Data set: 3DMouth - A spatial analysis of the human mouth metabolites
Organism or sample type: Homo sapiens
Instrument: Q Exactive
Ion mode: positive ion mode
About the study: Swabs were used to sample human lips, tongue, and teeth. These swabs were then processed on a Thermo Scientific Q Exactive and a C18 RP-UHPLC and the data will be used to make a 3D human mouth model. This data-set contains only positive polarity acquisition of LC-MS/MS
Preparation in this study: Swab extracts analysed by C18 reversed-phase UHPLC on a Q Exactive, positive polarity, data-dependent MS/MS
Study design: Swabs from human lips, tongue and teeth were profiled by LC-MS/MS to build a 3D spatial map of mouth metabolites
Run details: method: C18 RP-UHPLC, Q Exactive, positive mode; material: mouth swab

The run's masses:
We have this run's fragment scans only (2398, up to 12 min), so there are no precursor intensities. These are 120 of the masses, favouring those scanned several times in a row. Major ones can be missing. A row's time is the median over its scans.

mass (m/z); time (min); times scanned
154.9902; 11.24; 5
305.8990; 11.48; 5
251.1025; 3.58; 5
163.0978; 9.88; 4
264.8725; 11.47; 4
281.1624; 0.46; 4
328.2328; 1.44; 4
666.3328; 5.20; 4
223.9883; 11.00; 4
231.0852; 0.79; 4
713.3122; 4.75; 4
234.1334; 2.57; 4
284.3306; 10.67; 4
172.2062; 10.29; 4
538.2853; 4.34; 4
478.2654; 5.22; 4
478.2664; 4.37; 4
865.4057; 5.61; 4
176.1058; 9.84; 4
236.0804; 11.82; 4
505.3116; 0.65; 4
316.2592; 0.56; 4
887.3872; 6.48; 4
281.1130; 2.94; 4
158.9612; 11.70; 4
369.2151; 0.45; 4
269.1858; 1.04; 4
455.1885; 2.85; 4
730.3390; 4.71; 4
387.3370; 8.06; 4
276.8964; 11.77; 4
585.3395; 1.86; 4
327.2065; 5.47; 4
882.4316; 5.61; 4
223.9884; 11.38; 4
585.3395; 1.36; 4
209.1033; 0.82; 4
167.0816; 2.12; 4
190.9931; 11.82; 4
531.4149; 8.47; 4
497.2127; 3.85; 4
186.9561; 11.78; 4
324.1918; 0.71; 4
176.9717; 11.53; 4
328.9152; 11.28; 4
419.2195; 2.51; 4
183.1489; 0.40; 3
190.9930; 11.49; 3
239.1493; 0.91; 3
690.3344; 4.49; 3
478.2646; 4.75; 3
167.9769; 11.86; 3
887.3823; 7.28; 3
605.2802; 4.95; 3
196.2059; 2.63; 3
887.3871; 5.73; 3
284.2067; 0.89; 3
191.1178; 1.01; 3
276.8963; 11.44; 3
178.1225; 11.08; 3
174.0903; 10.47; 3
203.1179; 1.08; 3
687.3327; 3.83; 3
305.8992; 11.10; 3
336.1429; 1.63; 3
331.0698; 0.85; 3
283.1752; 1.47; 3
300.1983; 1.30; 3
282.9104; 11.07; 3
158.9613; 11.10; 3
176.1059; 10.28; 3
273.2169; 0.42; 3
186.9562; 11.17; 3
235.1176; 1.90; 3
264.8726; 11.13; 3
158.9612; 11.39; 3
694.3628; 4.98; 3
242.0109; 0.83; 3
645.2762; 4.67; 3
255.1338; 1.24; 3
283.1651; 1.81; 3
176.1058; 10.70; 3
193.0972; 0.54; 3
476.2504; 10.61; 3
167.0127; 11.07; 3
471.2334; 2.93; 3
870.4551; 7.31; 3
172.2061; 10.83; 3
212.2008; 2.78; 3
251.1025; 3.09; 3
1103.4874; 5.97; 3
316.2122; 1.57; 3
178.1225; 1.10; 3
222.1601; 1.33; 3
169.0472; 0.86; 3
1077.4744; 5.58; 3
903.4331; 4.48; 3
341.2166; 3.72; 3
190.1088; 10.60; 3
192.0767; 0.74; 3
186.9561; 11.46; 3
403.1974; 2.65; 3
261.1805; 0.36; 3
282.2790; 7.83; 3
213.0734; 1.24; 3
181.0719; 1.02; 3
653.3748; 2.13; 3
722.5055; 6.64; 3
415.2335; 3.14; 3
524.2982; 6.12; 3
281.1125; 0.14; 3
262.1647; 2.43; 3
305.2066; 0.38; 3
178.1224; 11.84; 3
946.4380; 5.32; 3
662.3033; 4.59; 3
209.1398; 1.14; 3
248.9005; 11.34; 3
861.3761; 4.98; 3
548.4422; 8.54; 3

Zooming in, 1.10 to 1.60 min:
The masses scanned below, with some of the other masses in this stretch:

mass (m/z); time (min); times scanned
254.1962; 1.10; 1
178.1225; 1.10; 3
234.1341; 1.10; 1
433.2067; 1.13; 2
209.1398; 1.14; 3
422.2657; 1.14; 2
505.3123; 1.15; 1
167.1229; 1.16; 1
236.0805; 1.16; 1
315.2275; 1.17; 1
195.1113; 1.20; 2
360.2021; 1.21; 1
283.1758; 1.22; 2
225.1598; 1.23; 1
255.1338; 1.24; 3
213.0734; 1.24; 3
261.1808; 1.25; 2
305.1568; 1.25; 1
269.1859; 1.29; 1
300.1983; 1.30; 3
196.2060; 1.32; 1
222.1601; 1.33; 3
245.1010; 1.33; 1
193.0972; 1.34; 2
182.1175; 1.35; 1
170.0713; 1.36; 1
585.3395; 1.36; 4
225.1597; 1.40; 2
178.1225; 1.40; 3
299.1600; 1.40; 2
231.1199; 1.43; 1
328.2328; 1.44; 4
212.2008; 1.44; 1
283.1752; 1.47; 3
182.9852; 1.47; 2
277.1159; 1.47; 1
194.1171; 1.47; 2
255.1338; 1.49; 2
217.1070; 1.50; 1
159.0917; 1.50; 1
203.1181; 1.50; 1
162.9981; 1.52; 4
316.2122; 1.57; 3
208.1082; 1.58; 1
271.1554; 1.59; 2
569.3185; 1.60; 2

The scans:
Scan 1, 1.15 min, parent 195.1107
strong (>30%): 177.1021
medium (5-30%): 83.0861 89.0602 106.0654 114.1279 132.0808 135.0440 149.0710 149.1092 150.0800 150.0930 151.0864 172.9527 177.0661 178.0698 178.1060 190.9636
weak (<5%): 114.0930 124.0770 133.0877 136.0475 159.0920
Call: Best ion formula, uncertain: C10H15N2O2+. This ion alone may not settle the call.
Peak formulas, by exact mass:
- 83.0861 C6H11+
- 106.0654 C7H8N+
- 132.0808 C9H10N+
- 135.0440 C8H7O2+
- 149.0710 C8H9N2O+
- 149.1092 C9H13N2+
- 150.0930 C9H12NO+
- 151.0864 C8H11N2O+
- 159.0920 C10H11N2+
- 177.1021 C10H13N2O+

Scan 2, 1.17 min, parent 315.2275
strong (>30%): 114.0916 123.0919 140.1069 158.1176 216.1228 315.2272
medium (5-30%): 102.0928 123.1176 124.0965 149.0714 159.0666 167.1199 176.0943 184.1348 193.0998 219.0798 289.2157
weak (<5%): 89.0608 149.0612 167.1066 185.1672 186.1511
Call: The ion at 158.1176 would be the monomer if this is a proton-bound dimer. Small ions: 89.0608 C4H9O2+. Candidate ion formulas, none certain: C16H31N2O4+ 0.41.

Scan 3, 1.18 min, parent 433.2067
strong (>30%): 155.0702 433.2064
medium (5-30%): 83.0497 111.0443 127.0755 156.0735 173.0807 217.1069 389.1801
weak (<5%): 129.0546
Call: Tentatively 1,4,7,14,17,20-hexaoxacyclohexacosane-8,13,21,26-tetrone, O=C1CCCCC(=O)OCCOCCOC(=O)CCCCC(=O)OCCOCCO1 (C20H32O10, [M+H]+).
Candidates for C20H32O10 [M+H]+, with the chance of each:
- 1,4,7,14,17,20-hexaoxacyclohexacosane-8,13,21,26-tetrone, O=C1CCCCC(=O)OCCOCCOC(=O)CCCCC(=O)OCCOCCO1 67%
- not listed 33%
Peak formulas, by exact mass:
- 83.0497 C5H7O+
- 111.0443 C6H7O2+
- 127.0755 C7H11O2+
- 129.0546 C6H9O3+
- 173.0807 C8H13O4+
- 217.1069 C10H17O5+
- 389.1801 C18H29O9+
- 433.2064 C20H33O10+ precursor

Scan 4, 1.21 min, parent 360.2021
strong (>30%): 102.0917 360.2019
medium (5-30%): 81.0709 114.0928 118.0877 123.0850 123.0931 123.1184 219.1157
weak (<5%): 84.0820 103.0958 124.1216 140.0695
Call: Ion C17H30NO7+, likely [M+H]+ of C17H29NO7; structure open. This scan alone may not settle the call.
Candidates for C17H29NO7 [M+H]+, with the chance of each:
- CC1(C)CC(OC(=O)CC(CC(=O)O)C(=O)O)CC(C)(C)N1CCO (in silico) 11%
- not listed 89%
Peak formulas, by exact mass:
- 81.0709 C6H9+
- 84.0820 C5H10N+
- 102.0917 C5H12NO+
- 114.0928 C6H12NO+
- 118.0877 C5H12NO2+
- 123.1184 C9H15+
- 140.0695 C7H10NO2+
- 360.2019 C17H30NO7+ precursor

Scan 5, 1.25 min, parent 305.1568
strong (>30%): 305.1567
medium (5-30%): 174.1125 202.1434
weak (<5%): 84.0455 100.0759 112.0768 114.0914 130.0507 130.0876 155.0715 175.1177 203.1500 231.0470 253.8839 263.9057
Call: Best ion formula, uncertain: C12H26NaO7+. This scan alone may not settle the call.

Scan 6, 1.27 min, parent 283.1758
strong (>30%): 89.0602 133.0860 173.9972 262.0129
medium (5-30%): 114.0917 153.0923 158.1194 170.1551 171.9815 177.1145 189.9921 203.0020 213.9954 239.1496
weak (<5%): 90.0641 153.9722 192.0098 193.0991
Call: [M+H]+ of C12H26O7; a weak lead is Hexaethylene glycol, OCCOCCOCCOCCOCCOCCO or something close to it.
Candidates for C12H26O7 [M+H]+, with the chance of each:
- Hexaethylene glycol, OCCOCCOCCOCCOCCOCCO 41%
- not listed 59%
Peak formulas, by exact mass:
- 89.0602 C4H9O2+
- 133.0860 C6H13O3+
- 153.0923 C9H13O2+
- 177.1145 C8H17O4+
- 239.1496 C10H23O6+

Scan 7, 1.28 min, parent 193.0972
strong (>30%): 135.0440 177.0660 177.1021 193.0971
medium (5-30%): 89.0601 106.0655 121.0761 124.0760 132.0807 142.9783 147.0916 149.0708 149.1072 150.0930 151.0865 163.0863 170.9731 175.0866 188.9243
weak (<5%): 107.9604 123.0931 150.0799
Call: Ion formula C10H13N2O2+; adduct and structure open.
Peak formulas, by exact mass:
- 106.0655 C7H8N+
- 121.0761 C7H9N2+
- 123.0931 C7H11N2+
- 124.0760 C7H10NO+
- 132.0807 C9H10N+
- 135.0440 C8H7O2+
- 147.0916 C9H11N2+
- 149.0708 C8H9N2O+
- 149.1072 C9H13N2+
- 150.0930 C9H12NO+
- 151.0865 C8H11N2O+
- 163.0863 C9H11N2O+
- 175.0866 C10H11N2O+
- 177.0660 C9H9N2O2+
- 193.0971 C10H13N2O2+ precursor

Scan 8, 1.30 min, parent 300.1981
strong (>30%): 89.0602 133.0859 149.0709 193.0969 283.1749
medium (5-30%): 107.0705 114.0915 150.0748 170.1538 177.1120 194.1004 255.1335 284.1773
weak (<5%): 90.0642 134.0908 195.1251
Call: [M+NH4]+ of C12H26O7, probably Hexaethylene glycol, OCCOCCOCCOCCOCCOCCO. This scan alone may not settle the call.
Candidates for C12H26O7 [M+NH4]+, with the chance of each:
- Hexaethylene glycol, OCCOCCOCCOCCOCCOCCO 71%
- not listed 29%
Peak formulas, by exact mass:
- 89.0602 C4H9O2+ (*CCOCCO)
- 107.0705 C4H11O3+ (*OCCOCCO)
- 133.0859 C6H13O3+ (*CCOCCOCCO)
- 170.1538 C10H20NO+
- 195.1251 C8H19O5+ (*OCCOCCOCCOCCO)
- 283.1749 C12H27O7+

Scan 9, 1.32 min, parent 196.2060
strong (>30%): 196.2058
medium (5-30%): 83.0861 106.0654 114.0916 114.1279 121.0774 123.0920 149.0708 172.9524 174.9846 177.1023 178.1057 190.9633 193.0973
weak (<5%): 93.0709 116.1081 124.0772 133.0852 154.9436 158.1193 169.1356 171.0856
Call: Best ion formula, uncertain: C13H26N+.

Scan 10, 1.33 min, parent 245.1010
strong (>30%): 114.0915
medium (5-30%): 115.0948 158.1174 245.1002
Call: Best ion formula, uncertain: C10H14N4NaO2+. This scan alone may not settle the call.
Peak formulas, by exact mass:
- 114.0915 C6H12NO+
- 245.1002 C10H14N4NaO2+ precursor

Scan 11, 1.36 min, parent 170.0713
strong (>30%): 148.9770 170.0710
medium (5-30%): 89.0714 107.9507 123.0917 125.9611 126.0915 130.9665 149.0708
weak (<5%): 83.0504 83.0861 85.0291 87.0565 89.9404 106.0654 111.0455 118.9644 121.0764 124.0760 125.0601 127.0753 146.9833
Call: Small ions: 89.0714 C3H9N2O+.

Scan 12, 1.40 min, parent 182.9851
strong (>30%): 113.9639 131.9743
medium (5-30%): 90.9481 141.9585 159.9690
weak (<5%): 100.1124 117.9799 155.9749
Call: Reads as inorganic or metal-containing ion.

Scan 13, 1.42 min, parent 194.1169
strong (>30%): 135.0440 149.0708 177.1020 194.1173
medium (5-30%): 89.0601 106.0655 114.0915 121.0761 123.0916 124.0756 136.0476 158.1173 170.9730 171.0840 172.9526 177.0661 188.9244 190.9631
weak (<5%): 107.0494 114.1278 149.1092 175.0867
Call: Ion formula C11H16NO2+; adduct and structure open.

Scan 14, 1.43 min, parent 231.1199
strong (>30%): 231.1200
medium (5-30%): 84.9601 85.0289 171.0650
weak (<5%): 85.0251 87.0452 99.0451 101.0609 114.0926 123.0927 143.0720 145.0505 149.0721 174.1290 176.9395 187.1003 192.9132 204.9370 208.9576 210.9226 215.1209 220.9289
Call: Ion C9H20NaO5+, likely [M+Na]+ of C9H20O5; structure open.
Candidates for C9H20O5 [M+Na]+, with the chance of each:
- COCCOCCOCCOCCO 32%
- not listed 68%
Peak formulas, by exact mass:
- 85.0251 C2H6NaO2+
- 85.0289 C4H5O2+
- 87.0452 C4H7O2+
- 99.0451 C5H7O2+
- 171.0650 C6H12NaO4+
- 231.1200 C9H20NaO5+ precursor

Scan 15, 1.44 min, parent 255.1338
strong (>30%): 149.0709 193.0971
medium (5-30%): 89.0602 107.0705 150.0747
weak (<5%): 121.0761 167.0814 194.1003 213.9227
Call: [M+H]+ of C12H18N2O4; a weak lead is Cc1ccc(NC(=O)OCCOCCO)cc1N or something close to it. Class: Benzene and substituted derivatives.
Candidates for C12H18N2O4 [M+H]+, with the chance of each:
- Cc1ccc(NC(=O)OCCOCCO)cc1N 39%
- Cc1ccc(N)cc1NC(=O)OCCOCCO 21%
- Cc1c(N)cccc1NC(=O)OCCOCCO 15%
- not listed 25%
Peak formulas, by exact mass:
- 89.0602 C4H9O2+
- 107.0705 C4H11O3+
- 121.0761 C7H9N2+
- 149.0709 C8H9N2O+
- 193.0971 C10H13N2O2+

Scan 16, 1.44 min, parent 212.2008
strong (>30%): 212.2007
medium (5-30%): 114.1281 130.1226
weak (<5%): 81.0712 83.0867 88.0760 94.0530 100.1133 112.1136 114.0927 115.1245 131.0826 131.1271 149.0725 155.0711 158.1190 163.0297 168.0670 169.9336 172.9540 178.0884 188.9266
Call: Ion C13H26NO+, likely [M+H]+ of C13H25NO; structure open.
Candidates for C13H25NO [M+H]+, with the chance of each:
- N-cyclohexyl-N,4-dimethylpentanamide, CC(C)CCC(=O)N(C)C1CCCCC1 13%
- not listed 87%
Peak formulas, by exact mass:
- 81.0712 C6H9+
- 83.0867 C6H11+
- 88.0760 C4H10NO+
- 100.1133 C6H14N+
- 112.1136 C7H14N+
- 114.0927 C6H12NO+
- 114.1281 C7H16N+
- 130.1226 C7H16NO+
- 212.2007 C13H26NO+ precursor

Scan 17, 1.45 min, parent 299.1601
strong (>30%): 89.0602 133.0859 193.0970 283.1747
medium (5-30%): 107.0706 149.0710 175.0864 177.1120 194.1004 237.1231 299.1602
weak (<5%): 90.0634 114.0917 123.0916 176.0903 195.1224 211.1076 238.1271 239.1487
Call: Small ions: 89.0602 C4H9O2+. Candidate ion formulas, none certain: C14H23N2O5+ 0.22.

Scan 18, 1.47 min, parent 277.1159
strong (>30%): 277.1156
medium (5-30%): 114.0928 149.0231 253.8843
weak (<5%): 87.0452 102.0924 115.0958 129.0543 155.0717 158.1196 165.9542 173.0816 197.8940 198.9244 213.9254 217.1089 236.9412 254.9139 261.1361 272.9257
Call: Appears at about the same time as scan 15, and together they fit one molecule, C12H18N2O4, as [M+H]+ there and [M+Na]+ here. [M+Na]+ of C12H18N2O4; a weak lead is Cc1ccc(NC(=O)OCCOCCO)cc1N or something close to it. Class: Benzene and substituted derivatives. This ion alone may not settle the call.
Peak formulas, by exact mass:
- 87.0452 C4H7O2+
- 102.0924 C5H12NO+
- 114.0928 C6H12NO+
- 158.1196 C8H16NO2+
- 173.0816 C8H13O4+
- 277.1156 C12H18N2NaO4+ precursor

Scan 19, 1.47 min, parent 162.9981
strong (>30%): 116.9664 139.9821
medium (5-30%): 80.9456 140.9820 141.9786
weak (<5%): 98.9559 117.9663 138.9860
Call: Reads as inorganic or metal-containing ion.

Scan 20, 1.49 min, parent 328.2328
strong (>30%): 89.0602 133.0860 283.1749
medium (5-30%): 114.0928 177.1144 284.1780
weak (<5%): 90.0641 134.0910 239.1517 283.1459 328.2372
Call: Tentatively CCOCCOCCOCCOCCOCCOCCO (C14H30O7, [M+NH4]+).
Candidates for C14H30O7 [M+NH4]+, with the chance of each:
- CCOCCOCCOCCOCCOCCOCCO 62%
- not listed 38%
Peak formulas, by exact mass:
- 89.0602 C4H9O2+
- 133.0860 C6H13O3+
- 177.1144 C8H17O4+
- 283.1749 C12H27O7+
- 328.2372 C14H34NO7+ precursor

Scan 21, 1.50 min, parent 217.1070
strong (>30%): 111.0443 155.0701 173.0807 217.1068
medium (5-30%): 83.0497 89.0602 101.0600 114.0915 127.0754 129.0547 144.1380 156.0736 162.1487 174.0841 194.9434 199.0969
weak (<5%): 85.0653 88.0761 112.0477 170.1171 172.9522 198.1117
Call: Best ion formula, uncertain: C10H17O5+.
Peak formulas, by exact mass:
- 83.0497 C5H7O+
- 89.0602 C4H9O2+
- 101.0600 C5H9O2+
- 111.0443 C6H7O2+
- 127.0754 C7H11O2+
- 129.0547 C6H9O3+
- 173.0807 C8H13O4+
- 199.0969 C10H15O4+
- 217.1068 C10H17O5+ precursor

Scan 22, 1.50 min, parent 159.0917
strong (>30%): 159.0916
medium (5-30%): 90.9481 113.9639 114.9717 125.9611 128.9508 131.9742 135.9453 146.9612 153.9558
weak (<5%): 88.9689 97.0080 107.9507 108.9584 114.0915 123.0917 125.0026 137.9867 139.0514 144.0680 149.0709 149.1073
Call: Best ion formula, uncertain: C10H11N2+. The call may need more than this one scan.

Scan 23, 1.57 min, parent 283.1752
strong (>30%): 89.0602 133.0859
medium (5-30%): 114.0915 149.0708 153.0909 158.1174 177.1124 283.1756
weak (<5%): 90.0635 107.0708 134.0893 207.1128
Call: [M+H]+ of C12H26O7, probably Hexaethylene glycol, OCCOCCOCCOCCOCCOCCO.
Candidates for C12H26O7 [M+H]+, with the chance of each:
- Hexaethylene glycol, OCCOCCOCCOCCOCCOCCO 89%
- not listed 11%
Peak formulas, by exact mass:
- 89.0602 C4H9O2+ (*CCOCCO)
- 133.0859 C6H13O3+ (*CCOCCOCCO)
- 153.0909 C9H13O2+
- 177.1124 C8H17O4+ (*CCOCCOCCOCCO)
- 283.1756 C12H27O7+ precursor

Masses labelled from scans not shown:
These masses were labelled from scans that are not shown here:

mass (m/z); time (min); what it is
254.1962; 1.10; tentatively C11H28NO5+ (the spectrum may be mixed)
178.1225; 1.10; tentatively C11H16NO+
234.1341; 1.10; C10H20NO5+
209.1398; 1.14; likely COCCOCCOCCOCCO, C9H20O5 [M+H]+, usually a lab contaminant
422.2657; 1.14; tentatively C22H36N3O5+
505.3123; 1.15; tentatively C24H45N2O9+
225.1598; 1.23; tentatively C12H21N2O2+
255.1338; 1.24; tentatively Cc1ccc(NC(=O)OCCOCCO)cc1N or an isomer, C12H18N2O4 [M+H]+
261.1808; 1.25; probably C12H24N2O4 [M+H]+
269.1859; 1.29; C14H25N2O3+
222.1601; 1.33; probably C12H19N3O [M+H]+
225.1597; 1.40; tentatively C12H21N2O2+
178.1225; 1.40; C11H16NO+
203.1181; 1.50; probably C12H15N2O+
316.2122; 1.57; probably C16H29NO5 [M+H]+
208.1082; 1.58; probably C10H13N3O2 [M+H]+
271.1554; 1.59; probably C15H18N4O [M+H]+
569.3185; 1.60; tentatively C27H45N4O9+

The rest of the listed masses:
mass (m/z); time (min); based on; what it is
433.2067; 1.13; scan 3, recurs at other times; tentatively 1,4,7,14,17,20-hexaoxacyclohexacosane-8,13,21,26-tetrone, C20H32O10 [M+H]+, usually a lab contaminant (perhaps background, or a peak's tail)
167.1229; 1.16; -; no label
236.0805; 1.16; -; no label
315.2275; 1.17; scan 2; no label
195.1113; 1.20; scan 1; tentatively C10H15N2O2+
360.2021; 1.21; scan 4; probably C17H29NO7 [M+H]+
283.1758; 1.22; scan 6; tentatively Hexaethylene glycol or an isomer, C12H26O7 [M+H]+, usually a lab contaminant
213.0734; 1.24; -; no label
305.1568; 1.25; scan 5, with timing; probably [M+Na]+ of the molecule that gives 283.1758 (tentatively Hexaethylene glycol or an isomer), usually a lab contaminant
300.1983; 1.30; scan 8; likely Hexaethylene glycol, C12H26O7 [M+NH4]+, usually a lab contaminant
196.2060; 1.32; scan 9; tentatively C13H26N+
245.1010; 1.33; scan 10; tentatively C10H14N4NaO2+
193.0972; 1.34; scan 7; C10H13N2O2+
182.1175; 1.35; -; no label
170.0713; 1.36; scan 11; no label
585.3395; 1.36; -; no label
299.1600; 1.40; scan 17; no label
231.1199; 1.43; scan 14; probably C9H20O5 [M+Na]+
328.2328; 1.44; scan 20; tentatively CCOCCOCCOCCOCCOCCOCCO, C14H30O7 [M+NH4]+, usually a lab contaminant
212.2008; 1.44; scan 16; probably C13H25NO [M+H]+
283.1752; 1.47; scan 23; likely Hexaethylene glycol, C12H26O7 [M+H]+, usually a lab contaminant
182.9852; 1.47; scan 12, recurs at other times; probably an inorganic or metal-containing ion (perhaps background, or a peak's tail)
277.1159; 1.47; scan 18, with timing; probably [M+Na]+ of the molecule that gives 255.1338 (tentatively Cc1ccc(NC(=O)OCCOCCO)cc1N or an isomer)
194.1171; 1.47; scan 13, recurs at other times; probably C11H16NO2+ (perhaps background, or a peak's tail)
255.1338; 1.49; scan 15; tentatively Cc1ccc(NC(=O)OCCOCCO)cc1N or an isomer, C12H18N2O4 [M+H]+
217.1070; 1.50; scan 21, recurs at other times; tentatively C10H17O5+ (perhaps background, or a peak's tail)
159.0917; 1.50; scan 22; tentatively C10H11N2+
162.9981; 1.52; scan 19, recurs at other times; probably an inorganic or metal-containing ion (perhaps background, or a peak's tail)

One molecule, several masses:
- At 1.22 min, 2 masses probably come from one molecule, tentatively Hexaethylene glycol or an isomer (C12H26O7), usually a lab contaminant: 283.1758 [M+H]+ and 305.1568 [M+Na]+.
- At 1.49 min, 2 masses probably come from one molecule, tentatively Cc1ccc(NC(=O)OCCOCCO)cc1N or an isomer (C12H18N2O4): 255.1338 [M+H]+ and 277.1159 [M+Na]+.